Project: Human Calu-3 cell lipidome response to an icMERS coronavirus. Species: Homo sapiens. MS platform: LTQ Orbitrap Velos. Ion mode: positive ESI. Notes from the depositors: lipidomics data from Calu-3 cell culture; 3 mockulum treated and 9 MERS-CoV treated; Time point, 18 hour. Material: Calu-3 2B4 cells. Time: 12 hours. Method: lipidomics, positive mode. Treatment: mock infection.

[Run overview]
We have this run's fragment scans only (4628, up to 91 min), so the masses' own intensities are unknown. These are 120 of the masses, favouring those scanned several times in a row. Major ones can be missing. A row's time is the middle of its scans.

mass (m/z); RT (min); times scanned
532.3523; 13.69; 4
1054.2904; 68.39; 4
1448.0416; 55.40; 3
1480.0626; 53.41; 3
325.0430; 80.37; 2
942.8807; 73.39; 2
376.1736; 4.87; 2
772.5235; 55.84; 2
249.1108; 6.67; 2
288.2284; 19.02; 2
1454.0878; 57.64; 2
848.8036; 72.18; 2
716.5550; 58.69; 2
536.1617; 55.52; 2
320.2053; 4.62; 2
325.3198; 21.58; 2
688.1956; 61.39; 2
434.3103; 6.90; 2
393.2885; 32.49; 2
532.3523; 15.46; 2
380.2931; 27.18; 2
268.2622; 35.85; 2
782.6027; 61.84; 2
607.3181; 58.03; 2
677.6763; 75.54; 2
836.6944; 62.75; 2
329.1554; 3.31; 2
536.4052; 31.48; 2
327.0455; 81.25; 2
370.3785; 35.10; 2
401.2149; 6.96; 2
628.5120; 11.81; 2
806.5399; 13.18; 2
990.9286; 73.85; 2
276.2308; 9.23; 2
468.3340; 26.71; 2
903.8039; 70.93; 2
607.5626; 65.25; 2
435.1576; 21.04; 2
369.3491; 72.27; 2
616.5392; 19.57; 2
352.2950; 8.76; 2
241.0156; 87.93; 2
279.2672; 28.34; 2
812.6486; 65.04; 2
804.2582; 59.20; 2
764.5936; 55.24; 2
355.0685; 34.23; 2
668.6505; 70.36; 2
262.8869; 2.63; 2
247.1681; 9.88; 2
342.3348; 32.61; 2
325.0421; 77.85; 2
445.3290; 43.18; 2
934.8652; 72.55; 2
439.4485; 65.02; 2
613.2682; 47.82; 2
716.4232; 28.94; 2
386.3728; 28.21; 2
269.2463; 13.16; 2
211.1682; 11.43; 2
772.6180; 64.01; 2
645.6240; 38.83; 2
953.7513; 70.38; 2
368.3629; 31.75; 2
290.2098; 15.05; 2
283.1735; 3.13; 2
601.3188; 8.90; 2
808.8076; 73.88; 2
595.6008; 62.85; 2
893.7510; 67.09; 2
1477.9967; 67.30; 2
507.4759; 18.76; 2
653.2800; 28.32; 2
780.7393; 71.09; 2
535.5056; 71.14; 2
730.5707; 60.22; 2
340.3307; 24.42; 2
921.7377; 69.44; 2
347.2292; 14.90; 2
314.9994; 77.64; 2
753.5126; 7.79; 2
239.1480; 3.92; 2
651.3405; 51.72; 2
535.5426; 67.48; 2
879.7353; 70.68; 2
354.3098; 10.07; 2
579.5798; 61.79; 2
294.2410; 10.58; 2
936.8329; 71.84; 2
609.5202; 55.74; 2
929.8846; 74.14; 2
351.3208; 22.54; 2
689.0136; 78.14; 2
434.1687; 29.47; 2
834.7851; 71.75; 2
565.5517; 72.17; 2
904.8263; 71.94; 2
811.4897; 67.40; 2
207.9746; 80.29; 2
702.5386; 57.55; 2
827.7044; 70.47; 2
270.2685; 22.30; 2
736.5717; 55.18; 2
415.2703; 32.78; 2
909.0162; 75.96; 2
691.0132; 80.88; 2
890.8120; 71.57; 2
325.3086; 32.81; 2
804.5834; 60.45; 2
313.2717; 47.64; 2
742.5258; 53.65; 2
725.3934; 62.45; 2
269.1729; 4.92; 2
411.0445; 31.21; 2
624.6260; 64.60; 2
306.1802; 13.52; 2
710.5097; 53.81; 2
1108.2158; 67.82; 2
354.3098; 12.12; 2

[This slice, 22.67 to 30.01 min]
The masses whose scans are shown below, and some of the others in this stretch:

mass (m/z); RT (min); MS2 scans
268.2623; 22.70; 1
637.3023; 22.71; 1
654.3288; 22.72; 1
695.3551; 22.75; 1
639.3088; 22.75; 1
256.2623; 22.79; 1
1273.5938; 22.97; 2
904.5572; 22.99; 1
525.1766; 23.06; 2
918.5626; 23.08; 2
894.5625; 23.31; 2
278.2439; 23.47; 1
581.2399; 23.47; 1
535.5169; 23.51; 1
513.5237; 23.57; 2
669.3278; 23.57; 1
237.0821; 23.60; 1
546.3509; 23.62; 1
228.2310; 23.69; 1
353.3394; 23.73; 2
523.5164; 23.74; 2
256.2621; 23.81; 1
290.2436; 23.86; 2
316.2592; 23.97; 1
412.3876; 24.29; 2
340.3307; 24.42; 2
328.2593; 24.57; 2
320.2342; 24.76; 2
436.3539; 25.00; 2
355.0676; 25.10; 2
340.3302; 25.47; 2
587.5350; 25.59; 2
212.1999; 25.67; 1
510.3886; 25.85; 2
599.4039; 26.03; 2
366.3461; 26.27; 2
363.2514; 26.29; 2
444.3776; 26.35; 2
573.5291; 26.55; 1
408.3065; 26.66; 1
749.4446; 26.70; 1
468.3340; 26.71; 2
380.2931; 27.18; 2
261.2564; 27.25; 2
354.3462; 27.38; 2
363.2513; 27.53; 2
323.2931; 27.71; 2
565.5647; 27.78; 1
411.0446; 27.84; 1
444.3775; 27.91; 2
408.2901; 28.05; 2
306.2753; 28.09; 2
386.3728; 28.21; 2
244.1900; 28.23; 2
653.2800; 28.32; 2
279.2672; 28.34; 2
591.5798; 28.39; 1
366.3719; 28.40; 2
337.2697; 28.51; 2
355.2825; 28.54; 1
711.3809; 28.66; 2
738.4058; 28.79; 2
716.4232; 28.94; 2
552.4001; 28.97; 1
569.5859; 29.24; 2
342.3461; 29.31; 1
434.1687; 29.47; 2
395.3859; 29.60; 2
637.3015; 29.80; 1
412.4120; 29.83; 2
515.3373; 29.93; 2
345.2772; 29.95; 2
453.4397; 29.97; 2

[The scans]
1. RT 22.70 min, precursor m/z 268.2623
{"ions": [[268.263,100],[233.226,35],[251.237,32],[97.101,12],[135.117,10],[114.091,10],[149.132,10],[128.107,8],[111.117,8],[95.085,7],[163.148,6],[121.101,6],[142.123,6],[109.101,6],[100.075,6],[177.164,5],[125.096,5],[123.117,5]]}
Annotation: A weak lead: FA 17:1 amide, C17H33NO, [M+H]+. (p = 0.56).
Fragment ions: 95.085 = C7H11+ | 97.101 = C7H13+ | 100.075 = C5H10NO+ | 109.101 = C8H13+ | 111.117 = C8H15+ | 114.091 = C6H12NO+ | 121.101 = C9H13+ | 123.117 = C9H15+ | 125.096 = C8H13O+ | 128.107 = C7H14NO+ | 135.117 = C10H15+ | 142.123 = C8H16NO+ | 233.226 = C17H29+ (H2O + NH3 lost) | 251.237 = C17H31O+ (NH3 lost) | 268.263 = C17H34NO+ precursor

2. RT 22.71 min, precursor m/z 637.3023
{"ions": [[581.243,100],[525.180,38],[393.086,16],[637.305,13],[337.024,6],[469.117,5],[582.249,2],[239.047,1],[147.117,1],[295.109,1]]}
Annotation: Tentative composition C33H51O8P2+. Another ion of the same compound would help confirm this. (p = 0.72).
Fragment ions: 337.024 = C11H15O8P2+ | 393.086 = C15H23O8P2+ | 469.117 = C21H27O8P2+ | 525.180 = C25H35O8P2+ | 581.243 = C29H43O8P2+ (C4H8 lost) | 637.305 = C33H51O8P2+ precursor

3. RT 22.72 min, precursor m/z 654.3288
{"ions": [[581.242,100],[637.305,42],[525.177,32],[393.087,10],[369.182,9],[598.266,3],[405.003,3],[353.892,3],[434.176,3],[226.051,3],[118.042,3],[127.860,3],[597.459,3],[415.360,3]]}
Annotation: Tentative composition C33H54NO8P2+. (p = 0.58).
Fragment ions: 369.182 = C19H30O5P+ | 393.087 = C15H23O8P2+ | 581.242 = C29H43O8P2+ (C4H11N lost) | 637.305 = C33H51O8P2+ (NH3 lost)
Ranked candidates for C33H50O8P2 [M+NH4]+: 0.33 CC(C)(C)c1ccc(OP2(=O)OCC3(CO2)COP(=O)(Oc2ccc(C(C)(C)C)cc2C(C)(C)C)OC3)c(C(C)(C)C)c1 | 0.67 something else

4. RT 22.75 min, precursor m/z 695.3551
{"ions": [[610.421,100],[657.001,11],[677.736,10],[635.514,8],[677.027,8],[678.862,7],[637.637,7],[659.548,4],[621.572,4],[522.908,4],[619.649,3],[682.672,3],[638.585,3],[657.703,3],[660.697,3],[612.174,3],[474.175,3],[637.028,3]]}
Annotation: Tentative composition C35H57N2O8P2+. Another ion of the same compound would help confirm this. Much of the strong signal is not assigned to this ion.

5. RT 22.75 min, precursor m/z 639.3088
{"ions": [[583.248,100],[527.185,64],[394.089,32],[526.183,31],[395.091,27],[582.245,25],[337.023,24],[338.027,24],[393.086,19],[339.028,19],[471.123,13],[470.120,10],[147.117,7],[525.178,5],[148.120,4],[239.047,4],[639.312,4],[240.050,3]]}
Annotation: Neutral losses: C4H8 to 583.248. By mass alone: 147.117 C11H15+.

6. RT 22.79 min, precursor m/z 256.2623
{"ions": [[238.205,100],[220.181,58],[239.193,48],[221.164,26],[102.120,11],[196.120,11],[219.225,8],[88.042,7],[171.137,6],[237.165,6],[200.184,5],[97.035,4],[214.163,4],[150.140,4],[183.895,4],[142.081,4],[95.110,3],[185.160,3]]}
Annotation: Tentative composition C16H34NO+. A better scan would help confirm this. Much of the strong signal is not assigned to this ion.

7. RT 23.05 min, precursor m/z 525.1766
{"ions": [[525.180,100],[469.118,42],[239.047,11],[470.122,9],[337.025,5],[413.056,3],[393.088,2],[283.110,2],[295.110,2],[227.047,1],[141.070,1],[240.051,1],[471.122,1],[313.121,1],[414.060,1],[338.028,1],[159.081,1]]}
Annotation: C25H35O8P2+; most likely C25H34O8P2 as [M+H]+. No structure assigned. (p = 0.75).
Fragment ions: 239.047 = C11H12O4P+ | 283.110 = C14H20O4P+ | 337.025 = C11H15O8P2+ | 413.056 = C17H19O8P2+ | 469.118 = C21H27O8P2+ (C4H8 lost) | 525.180 = C25H35O8P2+ precursor
Ranked candidates for C25H34O8P2 [M+H]+: 0.12 CC(C)(C)c1ccc(OP2(=O)OCC3(CO2)COP(=O)(Oc2ccc(C(C)(C)C)cc2)OC3)cc1 (in silico) | 0.05 CC(C)(C)c1ccccc1OP1(=O)OCC2(CO1)COP(=O)(Oc1ccccc1C(C)(C)C)OC2 (in silico) | 0.83 something else

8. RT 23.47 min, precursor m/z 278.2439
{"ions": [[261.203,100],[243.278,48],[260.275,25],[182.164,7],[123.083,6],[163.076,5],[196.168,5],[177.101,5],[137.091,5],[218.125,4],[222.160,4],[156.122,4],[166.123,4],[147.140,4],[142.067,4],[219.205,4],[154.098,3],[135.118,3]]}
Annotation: Tentative composition C16H33NNaO+. Another ion of the same compound would help confirm this. Much of the strong signal is not assigned to this ion.

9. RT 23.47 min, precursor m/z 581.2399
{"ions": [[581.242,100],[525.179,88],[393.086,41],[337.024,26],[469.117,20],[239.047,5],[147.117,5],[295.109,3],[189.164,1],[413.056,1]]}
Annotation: Neutral losses: C4H8 to 525.179. By mass alone: 147.117 C11H15+. Formula candidates: C29H43O8P2+, score 0.19.

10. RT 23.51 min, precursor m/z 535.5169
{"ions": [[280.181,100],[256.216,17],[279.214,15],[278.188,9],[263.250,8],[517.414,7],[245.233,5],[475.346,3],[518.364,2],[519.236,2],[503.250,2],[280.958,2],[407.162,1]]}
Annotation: Tentative composition C34H67N2O2+. Another ion of the same compound would help confirm this.

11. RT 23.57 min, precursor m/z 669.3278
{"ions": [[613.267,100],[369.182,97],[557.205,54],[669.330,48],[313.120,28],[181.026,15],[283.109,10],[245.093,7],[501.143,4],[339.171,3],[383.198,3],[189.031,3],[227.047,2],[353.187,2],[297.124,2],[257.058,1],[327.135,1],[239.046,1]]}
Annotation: Neutral losses: C4H8 to 613.267. Formula candidates: C41H46N2NaO5+, score 0.14.

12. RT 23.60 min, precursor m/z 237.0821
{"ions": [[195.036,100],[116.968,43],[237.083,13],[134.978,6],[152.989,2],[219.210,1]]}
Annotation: Likely inorganic or metal-containing ion. (p = 0.93)

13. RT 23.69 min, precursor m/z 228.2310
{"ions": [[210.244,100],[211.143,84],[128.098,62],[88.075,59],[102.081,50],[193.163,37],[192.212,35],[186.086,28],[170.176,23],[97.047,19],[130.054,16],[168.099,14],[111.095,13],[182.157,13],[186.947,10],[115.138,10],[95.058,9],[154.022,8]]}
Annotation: Tentative composition C14H30NO+. Much of the strong signal is not assigned to this ion.

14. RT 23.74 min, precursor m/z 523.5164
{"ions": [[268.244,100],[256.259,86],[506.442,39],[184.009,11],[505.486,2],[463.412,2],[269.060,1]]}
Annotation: Tentative composition C33H67N2O2+. A better scan would help confirm this. Much of the strong signal is not assigned to this ion.

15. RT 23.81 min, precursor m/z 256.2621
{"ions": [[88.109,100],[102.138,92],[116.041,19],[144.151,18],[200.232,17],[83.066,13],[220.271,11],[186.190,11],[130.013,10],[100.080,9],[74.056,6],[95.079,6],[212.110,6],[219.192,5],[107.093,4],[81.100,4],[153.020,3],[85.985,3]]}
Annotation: Tentative composition C16H34NO+. Much of the strong signal is not assigned to this ion.

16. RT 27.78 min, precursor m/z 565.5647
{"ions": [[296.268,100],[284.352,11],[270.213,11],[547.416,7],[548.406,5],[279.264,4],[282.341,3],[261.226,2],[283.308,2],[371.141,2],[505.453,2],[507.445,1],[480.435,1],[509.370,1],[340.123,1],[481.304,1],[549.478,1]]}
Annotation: Tentative composition C36H73N2O2+. A better scan would help confirm this. Much of the strong signal is not assigned to this ion.

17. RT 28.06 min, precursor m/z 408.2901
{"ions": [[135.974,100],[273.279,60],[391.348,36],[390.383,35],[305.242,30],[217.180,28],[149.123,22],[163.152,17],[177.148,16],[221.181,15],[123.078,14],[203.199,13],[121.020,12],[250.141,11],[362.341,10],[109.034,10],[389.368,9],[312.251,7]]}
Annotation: Ion formula C24H42NO2S+; adduct and structure open. A better scan would help confirm this. Much of the strong signal is not assigned to this ion.

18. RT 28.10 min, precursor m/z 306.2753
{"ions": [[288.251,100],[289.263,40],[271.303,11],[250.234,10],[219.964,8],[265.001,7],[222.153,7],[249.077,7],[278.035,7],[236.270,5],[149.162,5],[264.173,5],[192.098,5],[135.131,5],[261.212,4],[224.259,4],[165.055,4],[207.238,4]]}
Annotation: Tentative composition C18H37NNaO+. Another ion of the same compound would help confirm this. Much of the strong signal is not assigned to this ion.

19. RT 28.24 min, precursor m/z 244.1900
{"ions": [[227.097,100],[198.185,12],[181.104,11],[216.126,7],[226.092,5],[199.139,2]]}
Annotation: Ion formula C13H26NO3+; adduct and structure open. A better scan would help confirm this. Much of the strong signal is not assigned to this ion.

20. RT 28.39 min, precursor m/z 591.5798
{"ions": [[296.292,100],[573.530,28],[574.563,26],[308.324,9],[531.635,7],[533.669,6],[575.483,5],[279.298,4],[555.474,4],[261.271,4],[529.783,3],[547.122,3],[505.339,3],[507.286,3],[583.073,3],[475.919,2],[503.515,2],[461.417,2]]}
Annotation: Tentative composition C38H75N2O2+. A better scan would help confirm this.

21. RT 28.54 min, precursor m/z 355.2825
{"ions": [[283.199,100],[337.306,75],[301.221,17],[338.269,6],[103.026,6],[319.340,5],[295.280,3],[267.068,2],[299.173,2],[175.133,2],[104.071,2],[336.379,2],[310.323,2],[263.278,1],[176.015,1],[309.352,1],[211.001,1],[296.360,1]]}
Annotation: Ion formula C21H39O4+; adduct and structure open. A better scan would help confirm this. Much of the strong signal is not assigned to this ion.

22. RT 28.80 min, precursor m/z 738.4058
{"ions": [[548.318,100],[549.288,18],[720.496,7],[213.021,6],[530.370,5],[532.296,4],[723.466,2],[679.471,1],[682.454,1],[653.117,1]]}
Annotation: Formula candidates: C35H64NO13S+, score 0.39.

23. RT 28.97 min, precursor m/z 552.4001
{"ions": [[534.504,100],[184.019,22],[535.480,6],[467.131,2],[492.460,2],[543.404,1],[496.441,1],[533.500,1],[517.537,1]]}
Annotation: Ion formula C28H59NO7P+; adduct and structure open. A better scan would help confirm this. Much of the strong signal is not assigned to this ion.

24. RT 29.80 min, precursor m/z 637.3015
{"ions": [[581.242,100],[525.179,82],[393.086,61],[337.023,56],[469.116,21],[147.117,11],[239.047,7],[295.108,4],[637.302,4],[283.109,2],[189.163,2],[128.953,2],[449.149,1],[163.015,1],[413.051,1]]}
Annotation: Tentative composition C33H51O8P2+. (p = 0.58).
Fragment ions: 147.117 = C11H15+ | 239.047 = C11H12O4P+ | 295.108 = C15H20O4P+ | 337.023 = C11H15O8P2+ | 393.086 = C15H23O8P2+ | 469.116 = C21H27O8P2+ | 525.179 = C25H35O8P2+ | 581.242 = C29H43O8P2+ (C4H8 lost) | 637.302 = C33H51O8P2+ precursor
Ranked candidates for C33H50O8P2 [M+H]+: 0.28 CC(C)(C)c1ccc(OP2(=O)OCC3(CO2)COP(=O)(Oc2ccc(C(C)(C)C)cc2C(C)(C)C)OC3)c(C(C)(C)C)c1 | 0.72 something else

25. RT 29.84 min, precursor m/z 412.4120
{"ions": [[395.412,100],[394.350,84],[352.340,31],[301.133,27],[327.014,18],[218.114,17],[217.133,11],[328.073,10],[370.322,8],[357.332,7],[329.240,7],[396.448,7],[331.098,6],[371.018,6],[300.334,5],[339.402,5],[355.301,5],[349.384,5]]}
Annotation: Tentative composition C26H54NO2+. Much of the strong signal is not assigned to this ion.

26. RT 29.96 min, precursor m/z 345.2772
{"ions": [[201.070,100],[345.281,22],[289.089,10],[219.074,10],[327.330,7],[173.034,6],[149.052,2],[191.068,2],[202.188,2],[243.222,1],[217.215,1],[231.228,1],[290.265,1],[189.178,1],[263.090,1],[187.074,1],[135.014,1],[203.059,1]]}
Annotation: Ion formula C23H37O2+; adduct and structure open. A better scan would help confirm this. Much of the strong signal is not assigned to this ion.

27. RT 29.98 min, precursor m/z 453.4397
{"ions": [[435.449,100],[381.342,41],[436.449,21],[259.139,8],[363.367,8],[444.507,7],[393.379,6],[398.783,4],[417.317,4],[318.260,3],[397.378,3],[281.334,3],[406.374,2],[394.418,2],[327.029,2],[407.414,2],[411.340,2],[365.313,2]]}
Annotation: Tentative composition C28H57N2O2+. A better scan would help confirm this. Much of the strong signal is not assigned to this ion.

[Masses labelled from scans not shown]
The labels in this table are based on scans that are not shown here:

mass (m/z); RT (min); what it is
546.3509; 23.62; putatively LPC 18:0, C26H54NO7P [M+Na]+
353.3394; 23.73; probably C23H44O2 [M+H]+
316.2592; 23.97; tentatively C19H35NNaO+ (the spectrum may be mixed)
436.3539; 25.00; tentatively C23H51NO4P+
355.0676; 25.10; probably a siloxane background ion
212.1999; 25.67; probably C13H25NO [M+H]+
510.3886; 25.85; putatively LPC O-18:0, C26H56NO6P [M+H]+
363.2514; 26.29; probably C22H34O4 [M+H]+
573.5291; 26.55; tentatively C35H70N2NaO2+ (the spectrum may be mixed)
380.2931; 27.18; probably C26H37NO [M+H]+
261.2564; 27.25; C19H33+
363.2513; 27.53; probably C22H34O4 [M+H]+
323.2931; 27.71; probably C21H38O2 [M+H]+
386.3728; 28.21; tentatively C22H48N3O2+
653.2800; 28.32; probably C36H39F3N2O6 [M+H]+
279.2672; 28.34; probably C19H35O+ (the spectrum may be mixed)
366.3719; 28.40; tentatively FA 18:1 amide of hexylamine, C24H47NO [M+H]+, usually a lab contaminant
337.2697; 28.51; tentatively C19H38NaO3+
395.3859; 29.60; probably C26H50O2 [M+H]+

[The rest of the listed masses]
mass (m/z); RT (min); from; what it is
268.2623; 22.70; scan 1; tentatively FA 17:1 amide, C17H33NO [M+H]+, usually a lab contaminant
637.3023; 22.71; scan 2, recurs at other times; tentatively C33H51O8P2+ (perhaps background, or a peak's tail)
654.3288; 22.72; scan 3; tentatively C33H54NO8P2+
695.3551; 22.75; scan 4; tentatively C35H57N2O8P2+ (the spectrum may be mixed)
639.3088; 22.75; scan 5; unknown
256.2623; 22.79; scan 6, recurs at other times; tentatively C16H34NO+ (the spectrum may be mixed) (perhaps background, or a peak's tail)
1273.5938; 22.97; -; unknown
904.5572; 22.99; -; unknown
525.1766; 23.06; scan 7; probably C25H34O8P2 [M+H]+
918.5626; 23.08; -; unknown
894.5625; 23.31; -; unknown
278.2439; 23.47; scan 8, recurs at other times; tentatively C16H33NNaO+ (the spectrum may be mixed) (perhaps background, or a peak's tail)
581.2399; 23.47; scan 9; unknown
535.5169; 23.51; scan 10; tentatively C34H67N2O2+
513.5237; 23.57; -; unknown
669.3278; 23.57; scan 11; unknown
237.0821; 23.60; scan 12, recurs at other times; probably an inorganic or metal-containing ion (perhaps background, or a peak's tail)
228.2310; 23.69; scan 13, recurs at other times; tentatively C14H30NO+ (the spectrum may be mixed) (perhaps background, or a peak's tail)
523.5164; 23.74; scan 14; tentatively C33H67N2O2+ (the spectrum may be mixed)
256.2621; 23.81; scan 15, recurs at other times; tentatively C16H34NO+ (the spectrum may be mixed) (perhaps background, or a peak's tail)
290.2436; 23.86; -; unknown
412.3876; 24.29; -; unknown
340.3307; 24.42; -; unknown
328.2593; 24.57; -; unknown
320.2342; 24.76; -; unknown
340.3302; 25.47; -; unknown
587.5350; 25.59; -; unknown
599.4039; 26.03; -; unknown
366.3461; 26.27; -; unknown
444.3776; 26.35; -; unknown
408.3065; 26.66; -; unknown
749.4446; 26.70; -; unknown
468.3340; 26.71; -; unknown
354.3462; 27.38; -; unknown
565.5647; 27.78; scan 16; tentatively C36H73N2O2+ (the spectrum may be mixed)
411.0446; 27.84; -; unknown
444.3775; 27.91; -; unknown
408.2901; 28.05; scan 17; probably C24H42NO2S+ (the spectrum may be mixed)
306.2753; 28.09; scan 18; tentatively C18H37NNaO+ (the spectrum may be mixed)
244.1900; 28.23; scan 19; probably C13H26NO3+ (the spectrum may be mixed)
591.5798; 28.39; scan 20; tentatively C38H75N2O2+
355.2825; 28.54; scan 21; probably C21H39O4+ (the spectrum may be mixed)
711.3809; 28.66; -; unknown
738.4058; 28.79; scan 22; unknown
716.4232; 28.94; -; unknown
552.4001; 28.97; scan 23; probably C28H59NO7P+ (the spectrum may be mixed)
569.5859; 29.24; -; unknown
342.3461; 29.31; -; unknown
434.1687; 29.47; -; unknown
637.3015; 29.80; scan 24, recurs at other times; tentatively C33H51O8P2+ (perhaps background, or a peak's tail)
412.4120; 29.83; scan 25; tentatively C26H54NO2+ (the spectrum may be mixed)
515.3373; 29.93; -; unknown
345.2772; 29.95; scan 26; probably C23H37O2+ (the spectrum may be mixed)
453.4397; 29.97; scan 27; tentatively C28H57N2O2+ (the spectrum may be mixed)